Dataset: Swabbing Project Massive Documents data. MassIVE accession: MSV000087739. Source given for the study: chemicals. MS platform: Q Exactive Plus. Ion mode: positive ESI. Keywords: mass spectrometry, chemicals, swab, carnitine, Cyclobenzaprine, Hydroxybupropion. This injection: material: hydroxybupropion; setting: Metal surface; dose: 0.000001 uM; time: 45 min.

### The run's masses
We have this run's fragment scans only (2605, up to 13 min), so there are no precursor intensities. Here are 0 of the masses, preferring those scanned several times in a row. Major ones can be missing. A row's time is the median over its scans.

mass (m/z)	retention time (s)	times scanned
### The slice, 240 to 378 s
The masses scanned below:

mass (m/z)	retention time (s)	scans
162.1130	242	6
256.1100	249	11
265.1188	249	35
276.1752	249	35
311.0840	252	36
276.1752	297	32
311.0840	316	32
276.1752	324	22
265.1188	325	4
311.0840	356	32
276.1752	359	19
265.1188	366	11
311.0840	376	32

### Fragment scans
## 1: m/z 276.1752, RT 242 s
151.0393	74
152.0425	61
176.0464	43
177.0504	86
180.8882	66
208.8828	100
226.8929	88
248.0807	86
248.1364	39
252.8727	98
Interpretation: Tentative composition C20H22N+. A better scan would help confirm this.

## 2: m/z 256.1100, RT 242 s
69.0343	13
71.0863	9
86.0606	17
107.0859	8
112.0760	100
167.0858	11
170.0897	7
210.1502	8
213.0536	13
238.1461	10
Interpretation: Tentative composition C13H19ClNO2+. This spectrum alone may not be enough to confirm it. (p = 0.50).
Assigned peaks: 69.0343 = C4H5O+; 71.0863 = C5H11+; 86.0606 = C4H8NO+; 107.0859 = C8H11+; 112.0760 = C6H10NO+
Possible structures for C13H18ClNO2 [M+H]+ (probability): Radafaxine, CC1NC(C)(C)COC1(O)c1cccc(Cl)c1: 0.12; hydroxybupropion, CC(NC(C)(C)CO)C(=O)c1cccc(Cl)c1: 0.03; none of these: 0.85

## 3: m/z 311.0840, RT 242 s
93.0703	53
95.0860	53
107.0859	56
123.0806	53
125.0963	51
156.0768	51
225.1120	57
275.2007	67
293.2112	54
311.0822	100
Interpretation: The ion is C12H15N4O4S+. A better scan would help confirm this. (p = 0.91).
Assigned peaks: 93.0703 = C7H9+; 95.0860 = C7H11+; 107.0859 = C8H11+; 123.0806 = C8H11O+; 125.0963 = C8H13O+; 156.0768 = C6H10N3O2+; 225.1120 = C10H15N3O3+•; 311.0822 = C12H15N4O4S+ precursor

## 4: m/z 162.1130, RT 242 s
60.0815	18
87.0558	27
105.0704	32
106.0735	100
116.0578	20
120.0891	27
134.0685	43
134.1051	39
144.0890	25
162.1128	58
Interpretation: Tentative composition C7H16NO3+. A better scan would help confirm this.

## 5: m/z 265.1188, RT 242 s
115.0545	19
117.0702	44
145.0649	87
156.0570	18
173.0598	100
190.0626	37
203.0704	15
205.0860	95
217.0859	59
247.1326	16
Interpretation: Tentative composition C13H17N2O4+. (p = 0.60).
Assigned peaks: 115.0545 = C9H7+; 117.0702 = C9H9+; 145.0649 = C10H9O+; 156.0570 = C11H8O+•; 173.0598 = C11H9O2+ loss of C2H8N2O2; 190.0626 = C11H10O3+•; 203.0704 = C12H11O3+ loss of CH6N2O; 205.0860 = C12H13O3+ loss of CH4N2O

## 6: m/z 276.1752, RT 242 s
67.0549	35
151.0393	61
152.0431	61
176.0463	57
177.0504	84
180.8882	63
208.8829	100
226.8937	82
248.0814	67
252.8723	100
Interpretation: Tentative composition C20H22N+. A better scan would help confirm this.

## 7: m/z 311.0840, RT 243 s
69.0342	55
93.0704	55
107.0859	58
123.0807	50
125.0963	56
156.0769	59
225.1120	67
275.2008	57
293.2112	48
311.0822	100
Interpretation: [M+H]+ of C12H14N4O4S; probably Sulfadimethoxine, COc1cc(NS(=O)(=O)c2ccc(N)cc2)nc(OC)n1 or a near isomer. A better scan would help confirm this. (p = 0.79).
Assigned peaks: 69.0342 = C4H5O+; 93.0704 = C7H9+; 107.0859 = C8H11+; 123.0807 = C8H11O+; 125.0963 = C8H13O+; 156.0769 = C6H10N3O2+; 225.1120 = C10H15N3O3+•; 311.0822 = C12H15N4O4S+ precursor
Possible structures for C12H14N4O4S [M+H]+ (probability): Sulfadimethoxine, COc1cc(NS(=O)(=O)c2ccc(N)cc2)nc(OC)n1: 0.35; Sulfadoxine, COc1ncnc(NS(=O)(=O)c2ccc(N)cc2)c1OC: 0.07; sulphamoprine, COc1cc(OC)nc(NS(=O)(=O)c2ccc(N)cc2)n1: 0.05; none of these: 0.53

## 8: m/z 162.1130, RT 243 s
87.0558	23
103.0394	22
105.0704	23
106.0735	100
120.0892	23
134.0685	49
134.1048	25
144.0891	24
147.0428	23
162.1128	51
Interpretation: Tentative composition C7H16NO3+. A better scan would help confirm this.

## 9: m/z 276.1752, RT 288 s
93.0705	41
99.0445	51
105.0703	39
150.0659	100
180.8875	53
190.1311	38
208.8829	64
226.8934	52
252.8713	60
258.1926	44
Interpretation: Tentative composition C20H22N+. A better scan would help confirm this.

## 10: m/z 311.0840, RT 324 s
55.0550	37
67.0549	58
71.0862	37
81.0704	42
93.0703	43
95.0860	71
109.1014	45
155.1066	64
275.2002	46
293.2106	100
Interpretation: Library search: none. No confident formula. Small ions: 109.1014 C8H13+, 95.0860 C7H11+, 93.0703 C7H9+, 81.0704 C6H9+, 71.0862 C5H11+, 67.0549 C5H7+, 55.0550 C4H7+.

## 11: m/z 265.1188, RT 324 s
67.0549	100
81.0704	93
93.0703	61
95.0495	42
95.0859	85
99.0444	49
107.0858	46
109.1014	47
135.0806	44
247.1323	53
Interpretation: Tentative composition C13H17N2O4+. A better scan would help confirm this. (p = 0.83).
Assigned peaks: 67.0549 = C5H7+; 81.0704 = C6H9+; 93.0703 = C7H9+; 95.0495 = C6H7O+; 95.0859 = C7H11+; 99.0444 = C5H7O2+; 107.0858 = C8H11+; 109.1014 = C8H13+; 135.0806 = C9H11O+
Possible structures for C13H16N2O4 [M+H]+ (probability): Phenylacetylglutamine, NC(=O)CCC(NC(=O)Cc1ccccc1)C(=O)O: 0.17; none of these: 0.83

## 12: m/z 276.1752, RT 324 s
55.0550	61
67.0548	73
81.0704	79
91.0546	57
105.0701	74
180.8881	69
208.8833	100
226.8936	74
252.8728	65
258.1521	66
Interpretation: Tentative composition C20H22N+. A better scan would help confirm this.

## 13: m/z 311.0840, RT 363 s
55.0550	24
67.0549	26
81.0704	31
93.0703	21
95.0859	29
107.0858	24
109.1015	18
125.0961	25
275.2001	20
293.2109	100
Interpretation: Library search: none. No confident formula. Small ions: 109.1015 C8H13+, 107.0858 C8H11+, 95.0859 C7H11+, 93.0703 C7H9+, 81.0704 C6H9+, 67.0549 C5H7+, 55.0550 C4H7+.

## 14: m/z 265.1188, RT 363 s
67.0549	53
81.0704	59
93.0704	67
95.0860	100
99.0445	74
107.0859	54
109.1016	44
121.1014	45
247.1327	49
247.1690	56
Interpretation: The ion is C13H17N2O4+. A better scan would help confirm this. (p = 0.93).
Assigned peaks: 67.0549 = C5H7+; 81.0704 = C6H9+; 93.0704 = C7H9+; 95.0860 = C7H11+; 99.0445 = C5H7O2+; 107.0859 = C8H11+; 109.1016 = C8H13+; 121.1014 = C9H13+

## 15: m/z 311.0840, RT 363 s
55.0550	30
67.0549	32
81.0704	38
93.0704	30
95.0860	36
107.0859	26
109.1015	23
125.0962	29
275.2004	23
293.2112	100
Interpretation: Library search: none. No confident formula. Small ions: 109.1015 C8H13+, 107.0859 C8H11+, 95.0860 C7H11+, 93.0704 C7H9+, 81.0704 C6H9+, 67.0549 C5H7+, 55.0550 C4H7+.

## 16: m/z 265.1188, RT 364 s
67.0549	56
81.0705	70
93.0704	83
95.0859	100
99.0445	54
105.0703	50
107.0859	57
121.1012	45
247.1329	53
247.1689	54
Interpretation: The ion is C13H17N2O4+. A better scan would help confirm this. (p = 0.93).
Assigned peaks: 67.0549 = C5H7+; 81.0705 = C6H9+; 93.0704 = C7H9+; 95.0859 = C7H11+; 99.0445 = C5H7O2+; 105.0703 = C8H9+; 107.0859 = C8H11+; 121.1012 = C9H13+

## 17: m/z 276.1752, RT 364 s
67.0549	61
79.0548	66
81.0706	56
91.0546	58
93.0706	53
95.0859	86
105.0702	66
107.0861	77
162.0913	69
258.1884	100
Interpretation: Tentative composition C20H22N+. A better scan would help confirm this.

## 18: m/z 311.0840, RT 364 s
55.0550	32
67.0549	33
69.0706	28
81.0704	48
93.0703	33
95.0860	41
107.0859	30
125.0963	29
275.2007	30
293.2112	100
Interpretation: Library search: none. No confident formula. Small ions: 107.0859 C8H11+, 95.0860 C7H11+, 93.0703 C7H9+, 81.0704 C6H9+, 69.0706 C5H9+, 67.0549 C5H7+, 55.0550 C4H7+.

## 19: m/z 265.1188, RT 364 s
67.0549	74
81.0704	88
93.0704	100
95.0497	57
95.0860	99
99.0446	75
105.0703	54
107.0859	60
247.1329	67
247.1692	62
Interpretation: The ion is C13H17N2O4+. A better scan would help confirm this. (p = 0.93).
Assigned peaks: 67.0549 = C5H7+; 81.0704 = C6H9+; 93.0704 = C7H9+; 95.0497 = C6H7O+; 95.0860 = C7H11+; 99.0446 = C5H7O2+; 105.0703 = C8H9+; 107.0859 = C8H11+

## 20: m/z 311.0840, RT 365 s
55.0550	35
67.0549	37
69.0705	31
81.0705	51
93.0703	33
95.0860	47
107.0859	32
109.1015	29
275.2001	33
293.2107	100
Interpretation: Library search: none. No confident formula. Small ions: 109.1015 C8H13+, 107.0859 C8H11+, 95.0860 C7H11+, 93.0703 C7H9+, 81.0705 C6H9+, 69.0705 C5H9+, 67.0549 C5H7+, 55.0550 C4H7+.

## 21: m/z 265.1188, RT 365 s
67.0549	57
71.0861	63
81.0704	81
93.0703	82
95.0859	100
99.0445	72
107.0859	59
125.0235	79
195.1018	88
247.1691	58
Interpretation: The ion is C13H17N2O4+. A better scan would help confirm this. (p = 0.93).
Assigned peaks: 67.0549 = C5H7+; 71.0861 = C5H11+; 81.0704 = C6H9+; 93.0703 = C7H9+; 95.0859 = C7H11+; 99.0445 = C5H7O2+; 107.0859 = C8H11+; 125.0235 = C6H5O3+; 195.1018 = C11H15O3+ loss of C2H2N2O

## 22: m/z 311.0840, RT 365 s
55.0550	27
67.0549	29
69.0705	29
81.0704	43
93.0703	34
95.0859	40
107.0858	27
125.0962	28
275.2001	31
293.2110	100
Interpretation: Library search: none. No confident formula. Small ions: 107.0858 C8H11+, 95.0859 C7H11+, 93.0703 C7H9+, 81.0704 C6H9+, 69.0705 C5H9+, 67.0549 C5H7+, 55.0550 C4H7+.

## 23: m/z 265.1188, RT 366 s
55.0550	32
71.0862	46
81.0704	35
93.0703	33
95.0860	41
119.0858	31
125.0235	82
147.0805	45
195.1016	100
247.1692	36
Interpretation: The ion is C13H17N2O4+. A better scan would help confirm this. (p = 0.93).
Assigned peaks: 55.0550 = C4H7+; 71.0862 = C5H11+; 81.0704 = C6H9+; 93.0703 = C7H9+; 95.0860 = C7H11+; 119.0858 = C9H11+; 125.0235 = C6H5O3+; 147.0805 = C10H11O+; 195.1016 = C11H15O3+ loss of C2H2N2O

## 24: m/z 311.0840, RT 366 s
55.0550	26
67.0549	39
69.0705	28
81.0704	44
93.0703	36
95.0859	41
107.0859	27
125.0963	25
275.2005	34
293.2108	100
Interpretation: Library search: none. No confident formula. Small ions: 107.0859 C8H11+, 95.0859 C7H11+, 93.0703 C7H9+, 81.0704 C6H9+, 69.0705 C5H9+, 67.0549 C5H7+, 55.0550 C4H7+.

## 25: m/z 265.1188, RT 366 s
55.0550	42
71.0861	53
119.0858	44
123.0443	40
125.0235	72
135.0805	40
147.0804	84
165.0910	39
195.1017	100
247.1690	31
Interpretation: The ion is C13H17N2O4+. A better scan would help confirm this. (p = 0.93).
Assigned peaks: 55.0550 = C4H7+; 71.0861 = C5H11+; 119.0858 = C9H11+; 123.0443 = C7H7O2+; 125.0235 = C6H5O3+; 135.0805 = C9H11O+; 147.0804 = C10H11O+; 165.0910 = C10H13O2+; 195.1017 = C11H15O3+ loss of C2H2N2O

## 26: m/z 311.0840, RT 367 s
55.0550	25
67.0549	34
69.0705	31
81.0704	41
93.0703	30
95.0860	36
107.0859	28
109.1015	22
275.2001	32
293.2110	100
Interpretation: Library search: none. No confident formula. Small ions: 109.1015 C8H13+, 107.0859 C8H11+, 95.0860 C7H11+, 93.0703 C7H9+, 81.0704 C6H9+, 69.0705 C5H9+, 67.0549 C5H7+, 55.0550 C4H7+.

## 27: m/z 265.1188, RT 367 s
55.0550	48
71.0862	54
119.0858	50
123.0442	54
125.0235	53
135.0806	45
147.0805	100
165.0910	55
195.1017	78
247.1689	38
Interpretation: Tentative composition C13H17N2O4+. (p = 0.60).
Assigned peaks: 55.0550 = C4H7+; 71.0862 = C5H11+; 119.0858 = C9H11+; 123.0442 = C7H7O2+; 125.0235 = C6H5O3+; 135.0806 = C9H11O+; 147.0805 = C10H11O+; 165.0910 = C10H13O2+; 195.1017 = C11H15O3+ loss of C2H2N2O

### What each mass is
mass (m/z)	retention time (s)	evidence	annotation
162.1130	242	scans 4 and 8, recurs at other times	tentatively C7H16NO3+ (perhaps background, or a peak's tail)
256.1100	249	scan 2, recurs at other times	tentatively C13H19ClNO2+ (perhaps background, or a peak's tail)
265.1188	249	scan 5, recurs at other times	tentatively C13H17N2O4+ (perhaps background, or a peak's tail)
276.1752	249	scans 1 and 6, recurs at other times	tentatively C20H22N+ (perhaps background, or a peak's tail)
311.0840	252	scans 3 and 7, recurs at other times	likely Sulfadimethoxine or an isomer, C12H14N4O4S [M+H]+, often an added standard (perhaps background, or a peak's tail)
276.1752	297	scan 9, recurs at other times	tentatively C20H22N+ (perhaps background, or a peak's tail)
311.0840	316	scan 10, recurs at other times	no label (perhaps background, or a peak's tail)
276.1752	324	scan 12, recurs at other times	tentatively C20H22N+ (perhaps background, or a peak's tail)
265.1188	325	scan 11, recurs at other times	tentatively C13H17N2O4+ (perhaps background, or a peak's tail)
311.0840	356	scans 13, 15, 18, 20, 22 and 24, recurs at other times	no label (perhaps background, or a peak's tail)
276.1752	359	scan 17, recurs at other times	tentatively C20H22N+ (perhaps background, or a peak's tail)
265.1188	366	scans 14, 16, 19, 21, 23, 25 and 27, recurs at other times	probably C13H17N2O4+ (perhaps background, or a peak's tail)
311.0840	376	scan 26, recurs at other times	no label (perhaps background, or a peak's tail)